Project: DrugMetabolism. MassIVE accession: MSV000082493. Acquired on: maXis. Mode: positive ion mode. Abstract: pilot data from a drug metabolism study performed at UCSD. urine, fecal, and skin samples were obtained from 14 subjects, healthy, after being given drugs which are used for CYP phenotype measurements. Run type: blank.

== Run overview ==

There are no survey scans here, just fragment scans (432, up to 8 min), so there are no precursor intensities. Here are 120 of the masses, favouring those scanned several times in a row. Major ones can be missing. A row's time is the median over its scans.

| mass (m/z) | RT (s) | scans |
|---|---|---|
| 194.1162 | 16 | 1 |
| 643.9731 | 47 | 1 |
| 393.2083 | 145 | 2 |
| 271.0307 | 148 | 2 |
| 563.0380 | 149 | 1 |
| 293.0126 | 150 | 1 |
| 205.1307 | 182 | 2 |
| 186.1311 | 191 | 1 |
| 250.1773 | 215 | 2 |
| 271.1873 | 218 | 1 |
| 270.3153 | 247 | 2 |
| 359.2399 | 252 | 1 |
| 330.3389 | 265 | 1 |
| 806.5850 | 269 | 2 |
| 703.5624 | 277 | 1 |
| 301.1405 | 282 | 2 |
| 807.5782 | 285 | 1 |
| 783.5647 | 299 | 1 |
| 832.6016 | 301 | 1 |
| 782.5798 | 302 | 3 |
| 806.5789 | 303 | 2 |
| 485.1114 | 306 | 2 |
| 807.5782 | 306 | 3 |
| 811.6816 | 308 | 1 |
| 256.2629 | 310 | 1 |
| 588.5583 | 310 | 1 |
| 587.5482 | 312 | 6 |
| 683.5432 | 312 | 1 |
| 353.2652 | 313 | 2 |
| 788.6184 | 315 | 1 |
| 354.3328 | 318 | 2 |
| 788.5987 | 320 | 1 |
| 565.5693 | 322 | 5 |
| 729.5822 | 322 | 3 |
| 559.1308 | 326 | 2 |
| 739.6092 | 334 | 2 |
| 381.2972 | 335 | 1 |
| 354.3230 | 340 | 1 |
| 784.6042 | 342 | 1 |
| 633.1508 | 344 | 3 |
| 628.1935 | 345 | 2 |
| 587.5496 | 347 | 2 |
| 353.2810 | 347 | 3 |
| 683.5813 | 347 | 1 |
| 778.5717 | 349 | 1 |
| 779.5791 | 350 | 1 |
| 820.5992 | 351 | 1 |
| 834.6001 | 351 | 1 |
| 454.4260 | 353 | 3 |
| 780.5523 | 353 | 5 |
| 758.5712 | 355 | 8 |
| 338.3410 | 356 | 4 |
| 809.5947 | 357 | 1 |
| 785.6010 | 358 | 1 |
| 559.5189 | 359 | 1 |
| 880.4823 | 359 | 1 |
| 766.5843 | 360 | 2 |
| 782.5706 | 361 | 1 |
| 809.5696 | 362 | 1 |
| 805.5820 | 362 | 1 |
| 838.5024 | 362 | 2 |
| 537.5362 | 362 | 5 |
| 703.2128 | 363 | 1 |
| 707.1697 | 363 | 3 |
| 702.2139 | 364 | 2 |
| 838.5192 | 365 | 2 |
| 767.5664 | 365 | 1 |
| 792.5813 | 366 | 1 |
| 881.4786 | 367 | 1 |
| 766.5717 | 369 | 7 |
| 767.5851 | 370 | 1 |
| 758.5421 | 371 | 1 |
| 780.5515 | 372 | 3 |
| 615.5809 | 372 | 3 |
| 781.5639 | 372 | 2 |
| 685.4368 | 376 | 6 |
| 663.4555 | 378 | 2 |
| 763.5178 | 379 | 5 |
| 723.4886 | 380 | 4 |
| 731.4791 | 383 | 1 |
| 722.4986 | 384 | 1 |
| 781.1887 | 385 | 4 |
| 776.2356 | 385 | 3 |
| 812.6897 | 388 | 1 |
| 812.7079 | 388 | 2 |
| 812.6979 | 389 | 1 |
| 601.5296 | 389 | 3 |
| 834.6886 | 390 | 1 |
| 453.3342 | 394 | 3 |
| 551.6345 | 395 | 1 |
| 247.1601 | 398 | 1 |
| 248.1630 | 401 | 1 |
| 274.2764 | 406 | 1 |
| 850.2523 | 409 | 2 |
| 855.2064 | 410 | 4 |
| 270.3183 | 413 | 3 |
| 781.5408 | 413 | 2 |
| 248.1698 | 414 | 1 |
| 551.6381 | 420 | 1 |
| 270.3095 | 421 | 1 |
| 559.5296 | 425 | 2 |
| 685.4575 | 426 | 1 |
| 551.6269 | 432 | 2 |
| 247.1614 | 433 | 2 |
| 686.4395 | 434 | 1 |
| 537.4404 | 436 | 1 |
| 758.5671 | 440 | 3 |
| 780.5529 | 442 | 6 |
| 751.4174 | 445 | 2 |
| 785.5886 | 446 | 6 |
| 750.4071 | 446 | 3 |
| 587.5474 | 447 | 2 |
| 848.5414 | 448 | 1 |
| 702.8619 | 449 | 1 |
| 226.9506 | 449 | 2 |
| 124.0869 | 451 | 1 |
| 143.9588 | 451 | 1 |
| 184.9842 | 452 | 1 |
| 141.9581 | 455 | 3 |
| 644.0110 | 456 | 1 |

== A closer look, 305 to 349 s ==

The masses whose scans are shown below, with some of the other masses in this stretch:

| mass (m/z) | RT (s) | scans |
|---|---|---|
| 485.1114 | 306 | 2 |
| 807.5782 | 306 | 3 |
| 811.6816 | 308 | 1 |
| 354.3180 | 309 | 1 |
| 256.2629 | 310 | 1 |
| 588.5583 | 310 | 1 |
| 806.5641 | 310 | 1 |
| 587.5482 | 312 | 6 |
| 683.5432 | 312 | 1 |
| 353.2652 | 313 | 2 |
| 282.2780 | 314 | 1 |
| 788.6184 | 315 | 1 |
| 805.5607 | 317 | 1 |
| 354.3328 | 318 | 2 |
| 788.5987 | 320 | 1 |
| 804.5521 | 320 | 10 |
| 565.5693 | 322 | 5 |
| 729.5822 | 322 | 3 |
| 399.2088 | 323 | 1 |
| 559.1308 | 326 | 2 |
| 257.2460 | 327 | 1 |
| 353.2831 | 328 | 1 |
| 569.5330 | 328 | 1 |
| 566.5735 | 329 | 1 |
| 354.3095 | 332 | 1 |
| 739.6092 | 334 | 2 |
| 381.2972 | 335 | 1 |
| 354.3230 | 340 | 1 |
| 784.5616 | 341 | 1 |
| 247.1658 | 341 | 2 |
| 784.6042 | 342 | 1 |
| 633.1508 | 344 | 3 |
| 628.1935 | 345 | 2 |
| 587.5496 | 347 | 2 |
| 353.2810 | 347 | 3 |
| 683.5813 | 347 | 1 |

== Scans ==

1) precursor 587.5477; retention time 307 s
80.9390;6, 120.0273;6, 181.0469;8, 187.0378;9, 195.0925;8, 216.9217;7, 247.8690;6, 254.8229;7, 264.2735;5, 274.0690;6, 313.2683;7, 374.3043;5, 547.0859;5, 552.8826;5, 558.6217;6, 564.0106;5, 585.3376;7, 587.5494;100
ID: Tentative composition C36H72N2NaO2+. Another ion of the same compound would help confirm this.

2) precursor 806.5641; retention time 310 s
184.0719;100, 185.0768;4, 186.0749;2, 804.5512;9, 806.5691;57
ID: [M+H]+ of PC 38:6, C46H80NO8P (rule-based lipid annotation).

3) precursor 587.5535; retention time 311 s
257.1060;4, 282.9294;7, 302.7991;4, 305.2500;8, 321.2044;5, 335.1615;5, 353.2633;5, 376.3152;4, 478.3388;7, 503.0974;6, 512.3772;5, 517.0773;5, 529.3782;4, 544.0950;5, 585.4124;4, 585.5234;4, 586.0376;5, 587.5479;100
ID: Tentative composition C36H72N2NaO2+. Another ion of the same compound would help confirm this.

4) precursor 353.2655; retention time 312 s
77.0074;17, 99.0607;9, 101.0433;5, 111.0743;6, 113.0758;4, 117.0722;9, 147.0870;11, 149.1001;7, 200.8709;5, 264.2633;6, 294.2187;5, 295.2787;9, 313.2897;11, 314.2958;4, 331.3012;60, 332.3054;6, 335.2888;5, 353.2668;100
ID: Tentative composition C19H38NaO4+. Another ion of the same compound would help confirm this.

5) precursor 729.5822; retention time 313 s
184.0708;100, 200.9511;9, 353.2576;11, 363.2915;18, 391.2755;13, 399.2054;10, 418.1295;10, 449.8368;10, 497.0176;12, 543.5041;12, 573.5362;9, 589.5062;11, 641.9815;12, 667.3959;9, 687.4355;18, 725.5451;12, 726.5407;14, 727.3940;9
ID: Tentative composition C41H82N2O6P+. A better scan would help confirm this.

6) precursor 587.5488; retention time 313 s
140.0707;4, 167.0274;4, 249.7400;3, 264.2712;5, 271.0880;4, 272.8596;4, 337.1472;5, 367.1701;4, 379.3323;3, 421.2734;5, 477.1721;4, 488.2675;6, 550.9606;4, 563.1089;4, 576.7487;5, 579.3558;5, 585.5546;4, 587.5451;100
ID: Ion formula C36H72N2NaO2+; adduct and structure open. Another ion of the same compound would help confirm this.

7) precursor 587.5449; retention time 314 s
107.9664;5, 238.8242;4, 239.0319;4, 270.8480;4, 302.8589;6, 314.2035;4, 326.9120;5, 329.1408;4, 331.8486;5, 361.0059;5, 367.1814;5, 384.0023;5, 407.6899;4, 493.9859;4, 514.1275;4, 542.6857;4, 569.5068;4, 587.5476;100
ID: Tentative composition C36H72N2NaO2+. Another ion of the same compound would help confirm this.

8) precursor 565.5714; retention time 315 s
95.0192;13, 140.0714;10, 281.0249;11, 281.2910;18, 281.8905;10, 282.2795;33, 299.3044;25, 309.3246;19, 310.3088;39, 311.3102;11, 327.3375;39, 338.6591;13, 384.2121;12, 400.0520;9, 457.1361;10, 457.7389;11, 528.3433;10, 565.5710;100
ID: Low-mass fragments fit 140.0714 C7H10NO2+. Tentative formulas, best first: C36H73N2O2+, score 0.09. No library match.

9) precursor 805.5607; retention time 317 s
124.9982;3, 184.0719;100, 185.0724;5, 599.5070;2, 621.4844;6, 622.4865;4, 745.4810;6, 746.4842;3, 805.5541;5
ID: Tentatively the lipid PC 38:7 (C46H78NO8P, [M+H]+). The selected precursor is its M+1 isotope peak.

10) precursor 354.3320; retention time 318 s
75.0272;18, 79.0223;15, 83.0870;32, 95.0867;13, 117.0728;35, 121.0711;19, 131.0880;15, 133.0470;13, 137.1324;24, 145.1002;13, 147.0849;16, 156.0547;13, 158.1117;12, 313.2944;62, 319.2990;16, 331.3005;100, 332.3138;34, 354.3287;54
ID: Low-mass fragments fit 137.1324 C10H17+, 95.0867 C7H11+. Formula: undetermined. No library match.

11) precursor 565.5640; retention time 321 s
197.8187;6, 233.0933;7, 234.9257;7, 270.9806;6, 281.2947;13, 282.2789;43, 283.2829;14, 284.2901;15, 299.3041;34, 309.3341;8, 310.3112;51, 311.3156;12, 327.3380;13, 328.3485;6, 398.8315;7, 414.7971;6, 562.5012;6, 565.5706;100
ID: [M+H]+ of C36H72N2O2; a weak lead is N-[2-(hexadecanoylamino)ethyl]octadecanamide, CCCCCCCCCCCCCCCCCC(=O)NCCNC(=O)CCCCCCCCCCCCCCC or something close to it. A better scan would help confirm this.
Peaks:
- 281.2947 = C18H37N2+
- 282.2789 = C18H36NO+
- 299.3041 = C18H39N2O+
- 310.3112 = C20H40NO+
- 327.3380 = C20H43N2O+
- 565.5706 = precursor

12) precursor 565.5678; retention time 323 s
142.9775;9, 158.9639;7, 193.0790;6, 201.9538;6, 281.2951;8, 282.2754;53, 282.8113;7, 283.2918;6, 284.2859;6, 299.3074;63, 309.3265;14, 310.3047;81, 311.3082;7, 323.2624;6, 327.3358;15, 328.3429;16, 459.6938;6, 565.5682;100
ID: Tentative composition C36H73N2O2+.
Structure candidates for C36H72N2O2 [M+H]+, most likely first:
- 0.38 N-[2-(hexadecanoylamino)ethyl]octadecanamide, CCCCCCCCCCCCCCCCCC(=O)NCCNC(=O)CCCCCCCCCCCCCCC
- 0.03 N-[4-(hexadecanoylamino)butyl]hexadecanamide, CCCCCCCCCCCCCCCC(=O)NCCCCNC(=O)CCCCCCCCCCCCCCC
- 0.59 other
Peaks:
- 281.2951 = C18H37N2+
- 282.2754 = C18H36NO+
- 299.3074 = C18H39N2O+
- 309.3265 = C20H41N2+
- 327.3358 = C20H43N2O+
- 565.5682 = precursor

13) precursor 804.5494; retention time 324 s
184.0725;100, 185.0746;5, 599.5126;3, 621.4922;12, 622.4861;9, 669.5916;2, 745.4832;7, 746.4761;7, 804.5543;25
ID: Lipid PC 38:7 (C46H78NO8P, [M+H]+); chains and positions are not fixed.
Peaks:
- 745.4832 = C43H70O8P+ (C3H9N lost)
- 746.4761 = C42H69NO8P+ (C4H10 lost)
- 804.5543 = precursor

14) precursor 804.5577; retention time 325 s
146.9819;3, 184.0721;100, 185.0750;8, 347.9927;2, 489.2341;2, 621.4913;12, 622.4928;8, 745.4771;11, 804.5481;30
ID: Lipid PC 38:7 (C46H78NO8P, [M+H]+); chains and positions are not fixed.
Peaks:
- 745.4771 = C43H70O8P+ (C3H9N lost)
- 804.5481 = precursor

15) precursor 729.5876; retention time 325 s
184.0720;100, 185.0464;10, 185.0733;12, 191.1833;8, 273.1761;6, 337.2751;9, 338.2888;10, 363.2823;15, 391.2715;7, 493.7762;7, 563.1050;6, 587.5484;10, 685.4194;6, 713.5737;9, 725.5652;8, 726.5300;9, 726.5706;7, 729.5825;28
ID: Level 3: SM 36:2;O2 | C41H81N2O6P | [M+H]+.

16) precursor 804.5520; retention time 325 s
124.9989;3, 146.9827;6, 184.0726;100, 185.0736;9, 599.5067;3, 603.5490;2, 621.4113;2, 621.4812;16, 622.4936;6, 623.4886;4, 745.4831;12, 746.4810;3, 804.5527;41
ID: Lipid PC 38:7 (C46H78NO8P, [M+H]+); chains and positions are not fixed.
Peaks:
- 146.9827 = C4H4O4P+
- 745.4831 = C43H70O8P+ (C3H9N lost)
- 804.5527 = precursor

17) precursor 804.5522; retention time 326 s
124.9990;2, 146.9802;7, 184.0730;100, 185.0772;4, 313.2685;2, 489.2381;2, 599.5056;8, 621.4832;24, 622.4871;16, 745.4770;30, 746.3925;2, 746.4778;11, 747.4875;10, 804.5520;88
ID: Ion formula C44H80NNaO8P+; adduct and structure open. Class: Glycerophospholipids.
Peaks:
- 146.9802 = C2H5NaO4P+
- 745.4770 = C41H71NaO8P+ (C3H9N lost)
- 747.4875 = C41H73NaO8P+ (C3H7N lost)
- 804.5520 = precursor

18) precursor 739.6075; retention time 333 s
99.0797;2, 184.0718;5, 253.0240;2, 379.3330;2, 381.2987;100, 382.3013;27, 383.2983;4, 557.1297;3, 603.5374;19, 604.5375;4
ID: Ion formula C42H84NaO8+; adduct and structure open.
Peaks:
- 603.5374 = C39H71O4+

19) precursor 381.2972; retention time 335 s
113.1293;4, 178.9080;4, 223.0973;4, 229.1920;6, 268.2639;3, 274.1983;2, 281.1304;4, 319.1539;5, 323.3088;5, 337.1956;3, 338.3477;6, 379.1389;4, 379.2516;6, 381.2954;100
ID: Ion formula C21H42NaO4+; adduct and structure open. Another ion of the same compound would help confirm this.

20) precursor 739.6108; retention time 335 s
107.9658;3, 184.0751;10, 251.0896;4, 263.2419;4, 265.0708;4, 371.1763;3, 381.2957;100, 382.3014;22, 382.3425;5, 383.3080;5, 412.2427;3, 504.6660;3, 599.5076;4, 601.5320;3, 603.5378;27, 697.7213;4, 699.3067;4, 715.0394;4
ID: Ion formula C42H84NaO8+; adduct and structure open. A better scan would help confirm this.
Peaks:
- 383.3080 = C21H44NaO4+
- 603.5378 = C39H71O4+

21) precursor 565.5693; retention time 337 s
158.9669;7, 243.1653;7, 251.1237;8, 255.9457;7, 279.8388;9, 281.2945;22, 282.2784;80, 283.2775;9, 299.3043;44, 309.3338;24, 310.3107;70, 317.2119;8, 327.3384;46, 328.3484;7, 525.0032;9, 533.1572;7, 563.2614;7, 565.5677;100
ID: [M+H]+ of C36H72N2O2; a weak lead is N-[2-(hexadecanoylamino)ethyl]octadecanamide, CCCCCCCCCCCCCCCCCC(=O)NCCNC(=O)CCCCCCCCCCCCCCC or something close to it. A better scan would help confirm this.
Peaks:
- 281.2945 = C18H37N2+
- 282.2784 = C18H36NO+
- 299.3043 = C18H39N2O+
- 310.3107 = C20H40NO+
- 327.3384 = C20H43N2O+
- 565.5677 = precursor

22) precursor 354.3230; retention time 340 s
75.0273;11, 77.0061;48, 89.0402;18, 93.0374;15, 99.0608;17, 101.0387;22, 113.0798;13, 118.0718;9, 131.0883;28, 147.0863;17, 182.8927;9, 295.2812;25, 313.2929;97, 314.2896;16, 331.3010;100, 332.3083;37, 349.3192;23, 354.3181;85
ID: Low-mass fragments fit 101.0387 C8H5+. Formula: undetermined. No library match.

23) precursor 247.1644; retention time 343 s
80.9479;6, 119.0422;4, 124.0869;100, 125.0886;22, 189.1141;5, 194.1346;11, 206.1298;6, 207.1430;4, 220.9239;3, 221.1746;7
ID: Tentative composition C12H19N6+. A better scan would help confirm this.
Peaks:
- 124.0869 = C6H10N3+ (C6H9N3 lost)
- 189.1141 = C10H13N4+ (C2H6N2 lost)

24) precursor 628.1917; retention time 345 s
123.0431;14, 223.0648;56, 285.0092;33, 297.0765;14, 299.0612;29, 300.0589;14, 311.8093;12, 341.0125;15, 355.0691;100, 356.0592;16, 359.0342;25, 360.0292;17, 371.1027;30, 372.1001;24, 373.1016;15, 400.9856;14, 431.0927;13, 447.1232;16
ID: Tentative composition C27H34NO16+.
Peaks:
- 123.0431 = C7H7O2+
- 285.0092 = C7H9O12+
- 297.0765 = C17H13O5+
- 299.0612 = C9H15O11+
- 341.0125 = C13H9O11+
- 356.0592 = C14H14NO10+
- 431.0927 = C21H19O10+ (C6H15NO6 lost)
- 447.1232 = C22H23O10+ (C5H11NO6 lost)

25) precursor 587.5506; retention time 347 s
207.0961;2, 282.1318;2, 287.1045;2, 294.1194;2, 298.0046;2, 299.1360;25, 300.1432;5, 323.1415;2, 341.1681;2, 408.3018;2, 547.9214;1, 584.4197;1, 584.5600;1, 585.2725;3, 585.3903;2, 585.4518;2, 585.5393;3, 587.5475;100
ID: Tentative composition C36H72N2NaO2+. Another ion of the same compound would help confirm this.

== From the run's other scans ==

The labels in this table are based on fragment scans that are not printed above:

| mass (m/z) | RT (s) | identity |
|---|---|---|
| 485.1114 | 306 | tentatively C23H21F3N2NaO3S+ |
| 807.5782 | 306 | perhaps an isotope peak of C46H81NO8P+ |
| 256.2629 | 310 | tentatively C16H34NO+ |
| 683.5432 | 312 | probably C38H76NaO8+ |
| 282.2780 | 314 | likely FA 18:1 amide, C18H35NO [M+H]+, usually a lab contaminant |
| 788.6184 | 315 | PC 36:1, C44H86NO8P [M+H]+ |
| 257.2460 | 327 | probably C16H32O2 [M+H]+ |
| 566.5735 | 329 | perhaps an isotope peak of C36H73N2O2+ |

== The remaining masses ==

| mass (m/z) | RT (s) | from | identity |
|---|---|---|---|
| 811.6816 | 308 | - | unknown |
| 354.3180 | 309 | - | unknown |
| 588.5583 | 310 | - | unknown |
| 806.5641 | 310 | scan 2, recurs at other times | PC 38:6, C46H80NO8P [M+H]+ (perhaps background, or a peak's tail) |
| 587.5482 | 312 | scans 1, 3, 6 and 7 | tentatively C36H72N2NaO2+ |
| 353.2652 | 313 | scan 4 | tentatively C19H38NaO4+ |
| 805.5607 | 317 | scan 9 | perhaps an isotope peak of C46H79NO8P+ |
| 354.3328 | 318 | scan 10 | unknown |
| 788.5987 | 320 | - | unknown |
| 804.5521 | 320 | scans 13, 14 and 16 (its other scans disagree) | PC 38:7, C46H78NO8P [M+H]+ |
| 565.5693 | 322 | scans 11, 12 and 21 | tentatively N-[2-(hexadecanoylamino)ethyl]octadecanamide or an isomer, C36H72N2O2 [M+H]+, usually a lab contaminant |
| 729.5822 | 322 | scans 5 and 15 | SM 36:2;O2, C41H81N2O6P [M+H]+ |
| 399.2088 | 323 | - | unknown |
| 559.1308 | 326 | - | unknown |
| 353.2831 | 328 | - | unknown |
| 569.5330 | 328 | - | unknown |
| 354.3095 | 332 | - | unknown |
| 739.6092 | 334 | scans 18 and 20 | C42H84NaO8+ |
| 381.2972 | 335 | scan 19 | probably C21H42NaO4+ |
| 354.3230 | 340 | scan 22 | unknown |
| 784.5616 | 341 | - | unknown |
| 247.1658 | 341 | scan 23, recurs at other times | tentatively C12H19N6+ (perhaps background, or a peak's tail) |
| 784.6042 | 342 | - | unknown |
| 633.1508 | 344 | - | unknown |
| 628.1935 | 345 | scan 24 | tentatively C27H34NO16+ |
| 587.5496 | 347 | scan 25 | tentatively C36H72N2NaO2+ |
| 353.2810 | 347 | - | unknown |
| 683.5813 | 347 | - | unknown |